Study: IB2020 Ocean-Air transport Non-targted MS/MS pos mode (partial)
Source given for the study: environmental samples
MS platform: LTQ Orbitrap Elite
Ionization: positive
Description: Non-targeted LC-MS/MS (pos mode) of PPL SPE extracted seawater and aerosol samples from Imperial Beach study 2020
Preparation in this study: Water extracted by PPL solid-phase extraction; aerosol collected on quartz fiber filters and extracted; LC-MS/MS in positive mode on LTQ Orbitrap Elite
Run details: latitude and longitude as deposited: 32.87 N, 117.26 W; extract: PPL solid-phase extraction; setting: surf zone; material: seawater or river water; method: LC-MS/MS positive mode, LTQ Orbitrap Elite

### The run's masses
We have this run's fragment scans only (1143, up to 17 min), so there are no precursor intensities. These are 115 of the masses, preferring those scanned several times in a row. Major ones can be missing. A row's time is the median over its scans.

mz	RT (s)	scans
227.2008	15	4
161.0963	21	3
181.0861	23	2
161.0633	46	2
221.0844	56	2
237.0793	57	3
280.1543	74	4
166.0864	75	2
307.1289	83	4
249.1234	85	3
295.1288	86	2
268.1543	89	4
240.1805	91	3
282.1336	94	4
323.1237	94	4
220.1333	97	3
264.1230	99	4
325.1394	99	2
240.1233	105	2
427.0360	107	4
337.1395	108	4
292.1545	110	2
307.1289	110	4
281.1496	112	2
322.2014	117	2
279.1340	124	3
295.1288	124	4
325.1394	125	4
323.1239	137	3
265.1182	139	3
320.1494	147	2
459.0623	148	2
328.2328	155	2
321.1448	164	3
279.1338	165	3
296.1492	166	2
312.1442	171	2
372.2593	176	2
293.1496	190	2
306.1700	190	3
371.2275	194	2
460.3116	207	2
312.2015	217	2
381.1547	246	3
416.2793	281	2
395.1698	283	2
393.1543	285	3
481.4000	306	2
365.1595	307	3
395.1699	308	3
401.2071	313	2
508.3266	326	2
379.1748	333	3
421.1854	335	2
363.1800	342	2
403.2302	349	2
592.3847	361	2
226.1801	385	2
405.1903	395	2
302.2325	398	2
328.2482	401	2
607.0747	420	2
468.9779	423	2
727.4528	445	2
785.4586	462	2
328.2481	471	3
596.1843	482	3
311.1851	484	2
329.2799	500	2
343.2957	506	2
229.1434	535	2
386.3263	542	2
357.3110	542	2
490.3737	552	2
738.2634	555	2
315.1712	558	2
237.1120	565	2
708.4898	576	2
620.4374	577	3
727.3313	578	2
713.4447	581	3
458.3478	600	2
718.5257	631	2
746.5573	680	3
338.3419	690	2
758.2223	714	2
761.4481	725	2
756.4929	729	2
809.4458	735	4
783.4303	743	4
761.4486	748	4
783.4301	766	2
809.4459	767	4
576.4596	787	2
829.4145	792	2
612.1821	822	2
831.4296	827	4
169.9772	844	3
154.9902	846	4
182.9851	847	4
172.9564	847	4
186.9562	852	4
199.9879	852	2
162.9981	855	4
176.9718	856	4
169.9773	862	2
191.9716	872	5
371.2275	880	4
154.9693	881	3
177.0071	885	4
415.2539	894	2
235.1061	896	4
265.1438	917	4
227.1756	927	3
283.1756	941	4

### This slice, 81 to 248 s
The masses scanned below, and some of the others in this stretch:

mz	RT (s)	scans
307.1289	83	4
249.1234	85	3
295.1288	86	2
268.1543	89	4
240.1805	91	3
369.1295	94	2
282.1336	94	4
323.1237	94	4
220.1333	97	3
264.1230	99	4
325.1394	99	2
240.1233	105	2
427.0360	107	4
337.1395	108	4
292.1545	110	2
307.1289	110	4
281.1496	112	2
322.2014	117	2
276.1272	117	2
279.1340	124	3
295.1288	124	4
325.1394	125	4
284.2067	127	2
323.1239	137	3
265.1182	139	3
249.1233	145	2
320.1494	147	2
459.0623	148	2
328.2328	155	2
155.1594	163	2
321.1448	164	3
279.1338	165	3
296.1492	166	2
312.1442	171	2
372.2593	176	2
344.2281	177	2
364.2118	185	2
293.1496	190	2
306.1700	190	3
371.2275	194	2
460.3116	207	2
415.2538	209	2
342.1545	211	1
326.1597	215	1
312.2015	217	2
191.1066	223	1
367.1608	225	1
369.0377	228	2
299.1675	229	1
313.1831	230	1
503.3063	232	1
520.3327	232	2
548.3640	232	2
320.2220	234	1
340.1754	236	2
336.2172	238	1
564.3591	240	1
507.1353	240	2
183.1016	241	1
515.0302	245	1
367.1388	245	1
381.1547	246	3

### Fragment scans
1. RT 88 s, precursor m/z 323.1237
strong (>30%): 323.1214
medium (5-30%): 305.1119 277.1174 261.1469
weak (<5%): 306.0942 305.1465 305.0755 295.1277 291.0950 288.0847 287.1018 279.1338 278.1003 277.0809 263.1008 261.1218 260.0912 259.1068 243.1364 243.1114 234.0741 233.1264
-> Composition C15H19N2O6+; not identified further.
Peak formulas, by exact mass:
m/z 243.1114 C14H15N2O2+
m/z 259.1068 C14H15N2O3+
m/z 260.0912 C14H14NO4+
m/z 261.1218 C14H17N2O3+
m/z 263.1008 C13H15N2O4+
m/z 277.0809 C13H13N2O5+
m/z 277.1174 C14H17N2O4+
m/z 279.1338 C14H19N2O4+
m/z 287.1018 C15H15N2O4+
m/z 288.0847 C15H14NO5+
m/z 295.1277 C14H19N2O5+
m/z 305.1119 C15H17N2O5+
m/z 323.1214 C15H19N2O6+ precursor

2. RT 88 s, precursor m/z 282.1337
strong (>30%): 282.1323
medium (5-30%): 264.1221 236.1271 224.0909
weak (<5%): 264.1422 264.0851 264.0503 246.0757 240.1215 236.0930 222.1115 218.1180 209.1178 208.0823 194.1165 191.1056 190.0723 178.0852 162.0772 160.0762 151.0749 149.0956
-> Ion C14H20NO5+, likely [M+H]+ of C14H19NO5; structure open.
Peak formulas, by exact mass:
m/z 149.0956 C10H13O+
m/z 151.0749 C9H11O2+
m/z 178.0852 C10H12NO2+
m/z 191.1056 C12H15O2+
m/z 194.1165 C11H16NO2+
m/z 222.1115 C12H16NO3+
m/z 224.0909 C11H14NO4+
m/z 236.1271 C13H18NO3+
m/z 240.1215 C12H18NO4+
m/z 264.1221 C14H18NO4+
m/z 282.1323 C14H20NO5+ precursor

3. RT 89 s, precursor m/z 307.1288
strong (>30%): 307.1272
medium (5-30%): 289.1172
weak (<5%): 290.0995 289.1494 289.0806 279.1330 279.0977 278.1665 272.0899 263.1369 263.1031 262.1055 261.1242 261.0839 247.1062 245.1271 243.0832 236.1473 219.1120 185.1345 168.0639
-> Composition C15H19N2O5+; not identified further.
Peak formulas, by exact mass:
m/z 168.0639 C8H10NO3+
m/z 219.1120 C12H15N2O2+
m/z 245.1271 C14H17N2O2+
m/z 247.1062 C13H15N2O3+
m/z 262.1055 C14H16NO4+
m/z 272.0899 C15H14NO4+
m/z 279.1330 C14H19N2O4+
m/z 289.1172 C15H17N2O4+
m/z 307.1272 C15H19N2O5+ precursor

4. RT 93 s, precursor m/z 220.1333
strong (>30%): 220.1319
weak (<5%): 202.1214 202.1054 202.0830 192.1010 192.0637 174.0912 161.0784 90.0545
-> Composition C13H18NO2+; not identified further.
Peak formulas, by exact mass:
m/z 90.0545 C3H8NO2+
m/z 174.0912 C11H12NO+
m/z 192.1010 C11H14NO2+
m/z 202.1214 C13H16NO+
m/z 220.1319 C13H18NO2+ precursor

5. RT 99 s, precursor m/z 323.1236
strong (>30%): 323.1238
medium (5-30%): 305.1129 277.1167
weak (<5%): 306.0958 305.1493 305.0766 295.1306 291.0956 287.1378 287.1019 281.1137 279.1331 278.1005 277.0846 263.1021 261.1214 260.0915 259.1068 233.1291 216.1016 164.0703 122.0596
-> Composition C15H19N2O6+; not identified further.
Peak formulas, by exact mass:
m/z 122.0596 C7H8NO+
m/z 164.0703 C9H10NO2+
m/z 216.1016 C13H14NO2+
m/z 259.1068 C14H15N2O3+
m/z 260.0915 C14H14NO4+
m/z 261.1214 C14H17N2O3+
m/z 263.1021 C13H15N2O4+
m/z 277.1167 C14H17N2O4+
m/z 278.1005 C14H16NO5+
m/z 279.1331 C14H19N2O4+
m/z 287.1019 C15H15N2O4+
m/z 291.0956 C14H15N2O5+
m/z 305.1129 C15H17N2O5+
m/z 306.0958 C15H16NO6+
m/z 323.1238 C15H19N2O6+ precursor

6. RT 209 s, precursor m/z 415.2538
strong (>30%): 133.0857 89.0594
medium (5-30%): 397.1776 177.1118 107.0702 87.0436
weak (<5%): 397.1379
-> [M+H]+ of C18H38O10: Nonaethylene glycol, OCCOCCOCCOCCOCCOCCOCCOCCOCCO, or an isomer much like it.
Peak formulas, by exact mass:
m/z 87.0436 C4H7O2+
m/z 89.0594 C4H9O2+
m/z 107.0702 C4H11O3+
m/z 133.0857 C6H13O3+
m/z 177.1118 C8H17O4+
Candidates for C18H38O10 [M+H]+, with the chance of each:
Nonaethylene glycol, OCCOCCOCCOCCOCCOCCOCCOCCOCCO: 0.45
something else: 0.55

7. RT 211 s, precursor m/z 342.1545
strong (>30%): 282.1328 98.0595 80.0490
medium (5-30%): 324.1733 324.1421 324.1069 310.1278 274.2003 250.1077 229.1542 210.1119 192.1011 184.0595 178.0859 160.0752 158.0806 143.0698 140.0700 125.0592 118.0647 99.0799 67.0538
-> Composition C16H24NO7+; not identified further.
Peak formulas, by exact mass:
m/z 67.0538 C5H7+
m/z 80.0490 C5H6N+
m/z 98.0595 C5H8NO+
m/z 99.0799 C6H11O+
m/z 118.0647 C8H8N+
m/z 125.0592 C7H9O2+
m/z 140.0700 C7H10NO2+
m/z 143.0698 C7H11O3+
m/z 158.0806 C7H12NO3+
m/z 160.0752 C10H10NO+
m/z 178.0859 C10H12NO2+
m/z 184.0595 C8H10NO4+
m/z 192.1011 C11H14NO2+
m/z 210.1119 C11H16NO3+
m/z 282.1328 C14H20NO5+
m/z 310.1278 C15H20NO6+
m/z 324.1421 C16H22NO6+

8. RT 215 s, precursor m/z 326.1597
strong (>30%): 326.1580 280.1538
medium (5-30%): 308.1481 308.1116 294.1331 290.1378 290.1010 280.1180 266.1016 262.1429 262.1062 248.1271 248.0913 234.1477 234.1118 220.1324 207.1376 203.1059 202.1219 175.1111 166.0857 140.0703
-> Ion C16H24NO6+, likely [M+H]+ of C16H23NO6; structure open.
Peak formulas, by exact mass:
m/z 140.0703 C7H10NO2+
m/z 166.0857 C9H12NO2+
m/z 175.1111 C12H15O+
m/z 202.1219 C13H16NO+
m/z 203.1059 C13H15O2+
m/z 207.1376 C13H19O2+
m/z 220.1324 C13H18NO2+
m/z 234.1118 C13H16NO3+
m/z 234.1477 C14H20NO2+
m/z 248.0913 C13H14NO4+
m/z 248.1271 C14H18NO3+
m/z 262.1062 C14H16NO4+
m/z 262.1429 C15H20NO3+
m/z 266.1016 C13H16NO5+
m/z 280.1538 C15H22NO4+
m/z 290.1378 C16H20NO4+
m/z 294.1331 C15H20NO5+
m/z 308.1481 C16H22NO5+
m/z 326.1580 C16H24NO6+ precursor
Candidates for C16H23NO6 [M+H]+, with the chance of each:
COC(=O)CC1C(C(C)=CC=CC(C)C(=O)O)CNC1C(=O)O (in silico): 0.09
CC(=CC=CC(C)(C)C(=O)O)C1CNC(C(=O)O)C1CC(=O)O: 0.06
COC(=O)C(C)C=CC=C(C)C1CNC(C(=O)O)C1CC(=O)O (in silico): 0.03
something else: 0.82

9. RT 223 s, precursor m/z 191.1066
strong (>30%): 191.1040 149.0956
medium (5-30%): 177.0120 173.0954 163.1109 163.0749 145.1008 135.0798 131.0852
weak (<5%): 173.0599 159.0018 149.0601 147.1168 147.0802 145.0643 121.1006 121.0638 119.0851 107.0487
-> Composition C12H15O2+; not identified further. May be an in-source fragment.
Peak formulas, by exact mass:
m/z 107.0487 C7H7O+
m/z 119.0851 C9H11+
m/z 121.0638 C8H9O+
m/z 121.1006 C9H13+
m/z 131.0852 C10H11+
m/z 135.0798 C9H11O+
m/z 145.0643 C10H9O+
m/z 145.1008 C11H13+
m/z 147.0802 C10H11O+
m/z 147.1168 C11H15+
m/z 149.0601 C9H9O2+
m/z 149.0956 C10H13O+
m/z 163.0749 C10H11O2+
m/z 163.1109 C11H15O+
m/z 173.0954 C12H13O+
m/z 191.1040 C12H15O2+ precursor

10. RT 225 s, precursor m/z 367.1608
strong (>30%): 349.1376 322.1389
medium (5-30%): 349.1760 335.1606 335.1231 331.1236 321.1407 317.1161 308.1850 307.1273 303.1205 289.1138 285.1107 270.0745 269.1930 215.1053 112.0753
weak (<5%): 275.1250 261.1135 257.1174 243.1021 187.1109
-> Precursor loses CH3NO to 322.1389. Fragments with one fitting formula: 112.0753 C6H10NO+.

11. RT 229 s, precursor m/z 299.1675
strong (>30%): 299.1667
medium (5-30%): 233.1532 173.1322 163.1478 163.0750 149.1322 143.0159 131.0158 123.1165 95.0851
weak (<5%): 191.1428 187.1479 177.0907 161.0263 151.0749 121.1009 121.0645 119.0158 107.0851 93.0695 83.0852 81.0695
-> Ion formula probably C16H27O3S+.
Peak formulas, by exact mass:
m/z 81.0695 C6H9+
m/z 83.0852 C6H11+
m/z 93.0695 C7H9+
m/z 95.0851 C7H11+
m/z 107.0851 C8H11+
m/z 119.0158 C4H7O2S+
m/z 121.0645 C8H9O+
m/z 121.1009 C9H13+
m/z 123.1165 C9H15+
m/z 131.0158 C5H7O2S+
m/z 143.0159 C6H7O2S+
m/z 149.1322 C11H17+
m/z 151.0749 C9H11O2+
m/z 161.0263 C6H9O3S+
m/z 163.0750 C10H11O2+
m/z 163.1478 C12H19+
m/z 173.1322 C13H17+
m/z 177.0907 C11H13O2+
m/z 187.1479 C14H19+
m/z 191.1428 C13H19O+
m/z 233.1532 C15H21O2+
m/z 299.1667 C16H27O3S+ precursor

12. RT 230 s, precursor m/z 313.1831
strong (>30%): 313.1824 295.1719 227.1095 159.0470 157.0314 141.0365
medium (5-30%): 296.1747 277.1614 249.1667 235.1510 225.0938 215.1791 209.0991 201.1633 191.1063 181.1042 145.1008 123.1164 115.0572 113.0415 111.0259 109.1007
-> Ion formula probably C17H29O3S+.
Peak formulas, by exact mass:
m/z 109.1007 C8H13+
m/z 111.0259 C6H7S+
m/z 113.0415 C6H9S+
m/z 115.0572 C6H11S+
m/z 123.1164 C9H15+
m/z 141.0365 C7H9OS+
m/z 145.1008 C11H13+
m/z 157.0314 C7H9O2S+
m/z 159.0470 C7H11O2S+
m/z 181.1042 C11H17S+
m/z 191.1063 C12H15O2+
m/z 201.1633 C15H21+
m/z 209.0991 C12H17OS+
m/z 215.1791 C16H23+
m/z 225.0938 C12H17O2S+
m/z 227.1095 C12H19O2S+
m/z 235.1510 C15H23S+
m/z 249.1667 C16H25S+
m/z 277.1614 C17H25OS+
m/z 295.1719 C17H27O2S+
m/z 313.1824 C17H29O3S+ precursor

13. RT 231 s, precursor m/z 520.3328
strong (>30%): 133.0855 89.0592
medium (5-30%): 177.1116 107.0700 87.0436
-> Neutral formula C22H46O12 ([M+NH4]+); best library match undecaethylene glycol, SMILES OCCOCCOCCOCCOCCOCCOCCOCCOCCOCCOCCO. A positional isomer or stereoisomer could give the same spectrum.
Peak formulas, by exact mass:
m/z 87.0436 C4H7O2+
m/z 89.0592 C4H9O2+ from *CCOCCO
m/z 133.0855 C6H13O3+ from *CCOCCOCCO
m/z 177.1116 C8H17O4+ from *CCOCCOCCOCCO

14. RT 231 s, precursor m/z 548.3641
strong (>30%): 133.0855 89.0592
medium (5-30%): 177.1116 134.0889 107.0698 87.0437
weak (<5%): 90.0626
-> Ion C24H54NO12+, likely [M+NH4]+ of C24H50O12; structure open. Likely class: Organooxygen compounds.
Peak formulas, by exact mass:
m/z 87.0437 C4H7O2+
m/z 89.0592 C4H9O2+
m/z 107.0698 C4H11O3+
m/z 133.0855 C6H13O3+
m/z 177.1116 C8H17O4+
Candidates for C24H50O12 [M+NH4]+, with the chance of each:
CCOCCOCCOCCOCCOCCOCCOCCOCCOCCOCCOCCO (in silico): 0.13
something else: 0.87

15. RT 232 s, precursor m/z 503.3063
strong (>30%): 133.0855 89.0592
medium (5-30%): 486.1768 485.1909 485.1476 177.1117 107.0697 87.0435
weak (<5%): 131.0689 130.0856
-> Appears at about the same time as scan 13, and the two masses fit one molecule, C22H46O12, as [M+NH4]+ there and [M+H]+ here. Level 2: undecaethylene glycol | C22H46O12 | [M+H]+ | C(COCCOCCOCCOCCO)OCCOCCOCCOCCOCCOCCO.
Peak formulas, by exact mass:
m/z 87.0435 C4H7O2+
m/z 89.0592 C4H9O2+ from *CCOCCO
m/z 107.0697 C4H11O3+ from *OCCOCCO
m/z 131.0689 C6H11O3+
m/z 133.0855 C6H13O3+ from *CCOCCOCCO
m/z 177.1117 C8H17O4+ from *CCOCCOCCOCCO

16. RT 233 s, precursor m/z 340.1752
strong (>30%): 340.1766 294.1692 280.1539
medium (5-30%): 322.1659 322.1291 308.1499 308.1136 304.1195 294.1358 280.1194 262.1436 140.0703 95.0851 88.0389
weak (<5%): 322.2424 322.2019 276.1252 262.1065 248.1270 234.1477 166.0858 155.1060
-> Precursor loses CH2O2 to 294.1692, C2H4O2 to 280.1539. Fragments with one fitting formula: 166.0858 C9H12NO2+, 155.1060 C9H15O2+, 140.0703 C7H10NO2+, 95.0851 C7H11+, 88.0389 C3H6NO2+.

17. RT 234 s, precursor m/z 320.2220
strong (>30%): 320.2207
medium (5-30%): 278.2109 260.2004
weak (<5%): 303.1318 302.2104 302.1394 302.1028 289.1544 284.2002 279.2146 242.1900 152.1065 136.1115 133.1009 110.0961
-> Composition C19H30NO3+; not identified further.
Peak formulas, by exact mass:
m/z 110.0961 C7H12N+
m/z 133.1009 C10H13+
m/z 136.1115 C9H14N+
m/z 152.1065 C9H14NO+
m/z 242.1900 C17H24N+
m/z 260.2004 C17H26NO+
m/z 278.2109 C17H28NO2+
m/z 284.2002 C19H26NO+
m/z 302.2104 C19H28NO2+
m/z 320.2207 C19H30NO3+ precursor

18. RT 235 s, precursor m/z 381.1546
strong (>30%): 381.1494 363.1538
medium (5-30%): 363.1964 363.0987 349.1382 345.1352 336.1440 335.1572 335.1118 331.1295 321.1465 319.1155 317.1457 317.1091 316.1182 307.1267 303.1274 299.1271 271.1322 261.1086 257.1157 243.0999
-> Precursor loses C2H6O to 335.1118.

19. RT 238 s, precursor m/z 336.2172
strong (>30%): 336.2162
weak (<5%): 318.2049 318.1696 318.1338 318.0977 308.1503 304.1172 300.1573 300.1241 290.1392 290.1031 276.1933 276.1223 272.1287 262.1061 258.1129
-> Probably not a sample metabolite as such: calcium adduct ion, CaC13H34N3O4+.

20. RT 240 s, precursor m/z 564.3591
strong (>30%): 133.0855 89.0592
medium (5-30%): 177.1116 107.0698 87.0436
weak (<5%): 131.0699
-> [M+NH4]+ of C24H50O13. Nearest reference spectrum dodecaethylene glycol, OCCOCCOCCOCCOCCOCCOCCOCCOCCOCCOCCOCCO; the fit is partial, so an isomer is as likely.
Peak formulas, by exact mass:
m/z 87.0436 C4H7O2+
m/z 89.0592 C4H9O2+
m/z 131.0699 C6H11O3+
m/z 133.0855 C6H13O3+
m/z 177.1116 C8H17O4+

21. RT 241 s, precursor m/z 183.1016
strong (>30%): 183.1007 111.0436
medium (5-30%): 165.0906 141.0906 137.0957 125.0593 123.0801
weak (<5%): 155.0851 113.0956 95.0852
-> Ion C10H15O3+, likely [M+H]+ of C10H14O3; structure open.
Peak formulas, by exact mass:
m/z 95.0852 C7H11+
m/z 111.0436 C6H7O2+
m/z 113.0956 C7H13O+
m/z 123.0801 C8H11O+
m/z 125.0593 C7H9O2+
m/z 137.0957 C9H13O+
m/z 141.0906 C8H13O2+
m/z 165.0906 C10H13O2+
m/z 183.1007 C10H15O3+ precursor

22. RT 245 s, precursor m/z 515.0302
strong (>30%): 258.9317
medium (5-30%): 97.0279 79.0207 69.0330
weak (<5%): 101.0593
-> Fragments with one fitting formula: 97.0279 C5H5O2+, 69.0330 C4H5O+.

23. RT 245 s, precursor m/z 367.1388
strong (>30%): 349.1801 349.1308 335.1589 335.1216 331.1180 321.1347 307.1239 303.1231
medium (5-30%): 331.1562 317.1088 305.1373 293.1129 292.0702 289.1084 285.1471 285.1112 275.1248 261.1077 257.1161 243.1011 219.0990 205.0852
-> Precursor loses C6H10O5 to 205.0852.

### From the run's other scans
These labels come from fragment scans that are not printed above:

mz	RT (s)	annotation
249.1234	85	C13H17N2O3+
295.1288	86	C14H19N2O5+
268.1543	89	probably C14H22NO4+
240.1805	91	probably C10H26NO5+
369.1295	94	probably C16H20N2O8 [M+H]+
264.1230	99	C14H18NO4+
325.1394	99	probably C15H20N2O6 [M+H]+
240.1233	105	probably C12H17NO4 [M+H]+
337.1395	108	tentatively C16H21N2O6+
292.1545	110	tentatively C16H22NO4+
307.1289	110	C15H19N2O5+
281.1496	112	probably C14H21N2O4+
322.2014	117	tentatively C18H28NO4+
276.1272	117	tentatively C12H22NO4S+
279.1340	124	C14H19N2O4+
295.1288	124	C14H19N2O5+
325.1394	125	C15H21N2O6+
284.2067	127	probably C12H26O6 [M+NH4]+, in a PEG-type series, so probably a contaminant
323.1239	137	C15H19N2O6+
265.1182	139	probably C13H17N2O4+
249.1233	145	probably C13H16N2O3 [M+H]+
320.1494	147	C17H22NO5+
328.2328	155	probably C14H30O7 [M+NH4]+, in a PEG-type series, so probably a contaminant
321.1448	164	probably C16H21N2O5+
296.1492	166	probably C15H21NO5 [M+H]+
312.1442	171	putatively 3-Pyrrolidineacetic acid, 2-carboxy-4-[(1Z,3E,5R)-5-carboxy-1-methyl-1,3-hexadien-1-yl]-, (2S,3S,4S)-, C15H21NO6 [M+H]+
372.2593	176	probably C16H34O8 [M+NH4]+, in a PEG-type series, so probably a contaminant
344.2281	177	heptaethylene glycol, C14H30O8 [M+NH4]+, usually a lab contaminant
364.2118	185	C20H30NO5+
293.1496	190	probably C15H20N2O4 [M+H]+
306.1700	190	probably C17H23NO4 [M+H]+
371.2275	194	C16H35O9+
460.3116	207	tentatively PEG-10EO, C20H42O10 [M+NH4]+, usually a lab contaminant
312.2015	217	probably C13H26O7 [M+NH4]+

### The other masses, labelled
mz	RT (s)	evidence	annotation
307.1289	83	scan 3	C15H19N2O5+
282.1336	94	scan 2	probably C14H19NO5 [M+H]+
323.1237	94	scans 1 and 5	C15H19N2O6+
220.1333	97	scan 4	C13H18NO2+
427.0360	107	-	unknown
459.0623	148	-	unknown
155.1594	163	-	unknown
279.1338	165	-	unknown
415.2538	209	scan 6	Nonaethylene glycol or an isomer, C18H38O10 [M+H]+, usually a lab contaminant
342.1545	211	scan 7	C16H24NO7+
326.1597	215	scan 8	probably C16H23NO6 [M+H]+
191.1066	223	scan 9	C12H15O2+
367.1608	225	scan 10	unknown
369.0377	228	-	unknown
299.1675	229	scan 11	tentatively C16H27O3S+
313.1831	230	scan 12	tentatively C17H29O3S+
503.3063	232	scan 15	putatively undecaethylene glycol, C22H46O12 [M+H]+, usually a lab contaminant
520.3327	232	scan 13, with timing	probably [M+NH4]+ of the molecule that gives 503.3063 (putatively undecaethylene glycol), usually a lab contaminant
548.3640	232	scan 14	probably C24H50O12 [M+NH4]+, in a PEG-type series, so probably a contaminant
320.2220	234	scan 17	C19H30NO3+
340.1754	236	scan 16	unknown
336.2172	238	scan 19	probably a calcium adduct ion
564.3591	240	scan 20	tentatively dodecaethylene glycol or an isomer, C24H50O13 [M+NH4]+, usually a lab contaminant
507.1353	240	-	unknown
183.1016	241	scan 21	probably C10H14O3 [M+H]+
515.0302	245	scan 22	unknown
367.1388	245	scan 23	unknown
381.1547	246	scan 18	unknown

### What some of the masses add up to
- At 232 s, 2 masses probably come from one molecule, putatively undecaethylene glycol (C22H46O12), usually a lab contaminant: 503.3063 [M+H]+ and 520.3327 [M+NH4]+.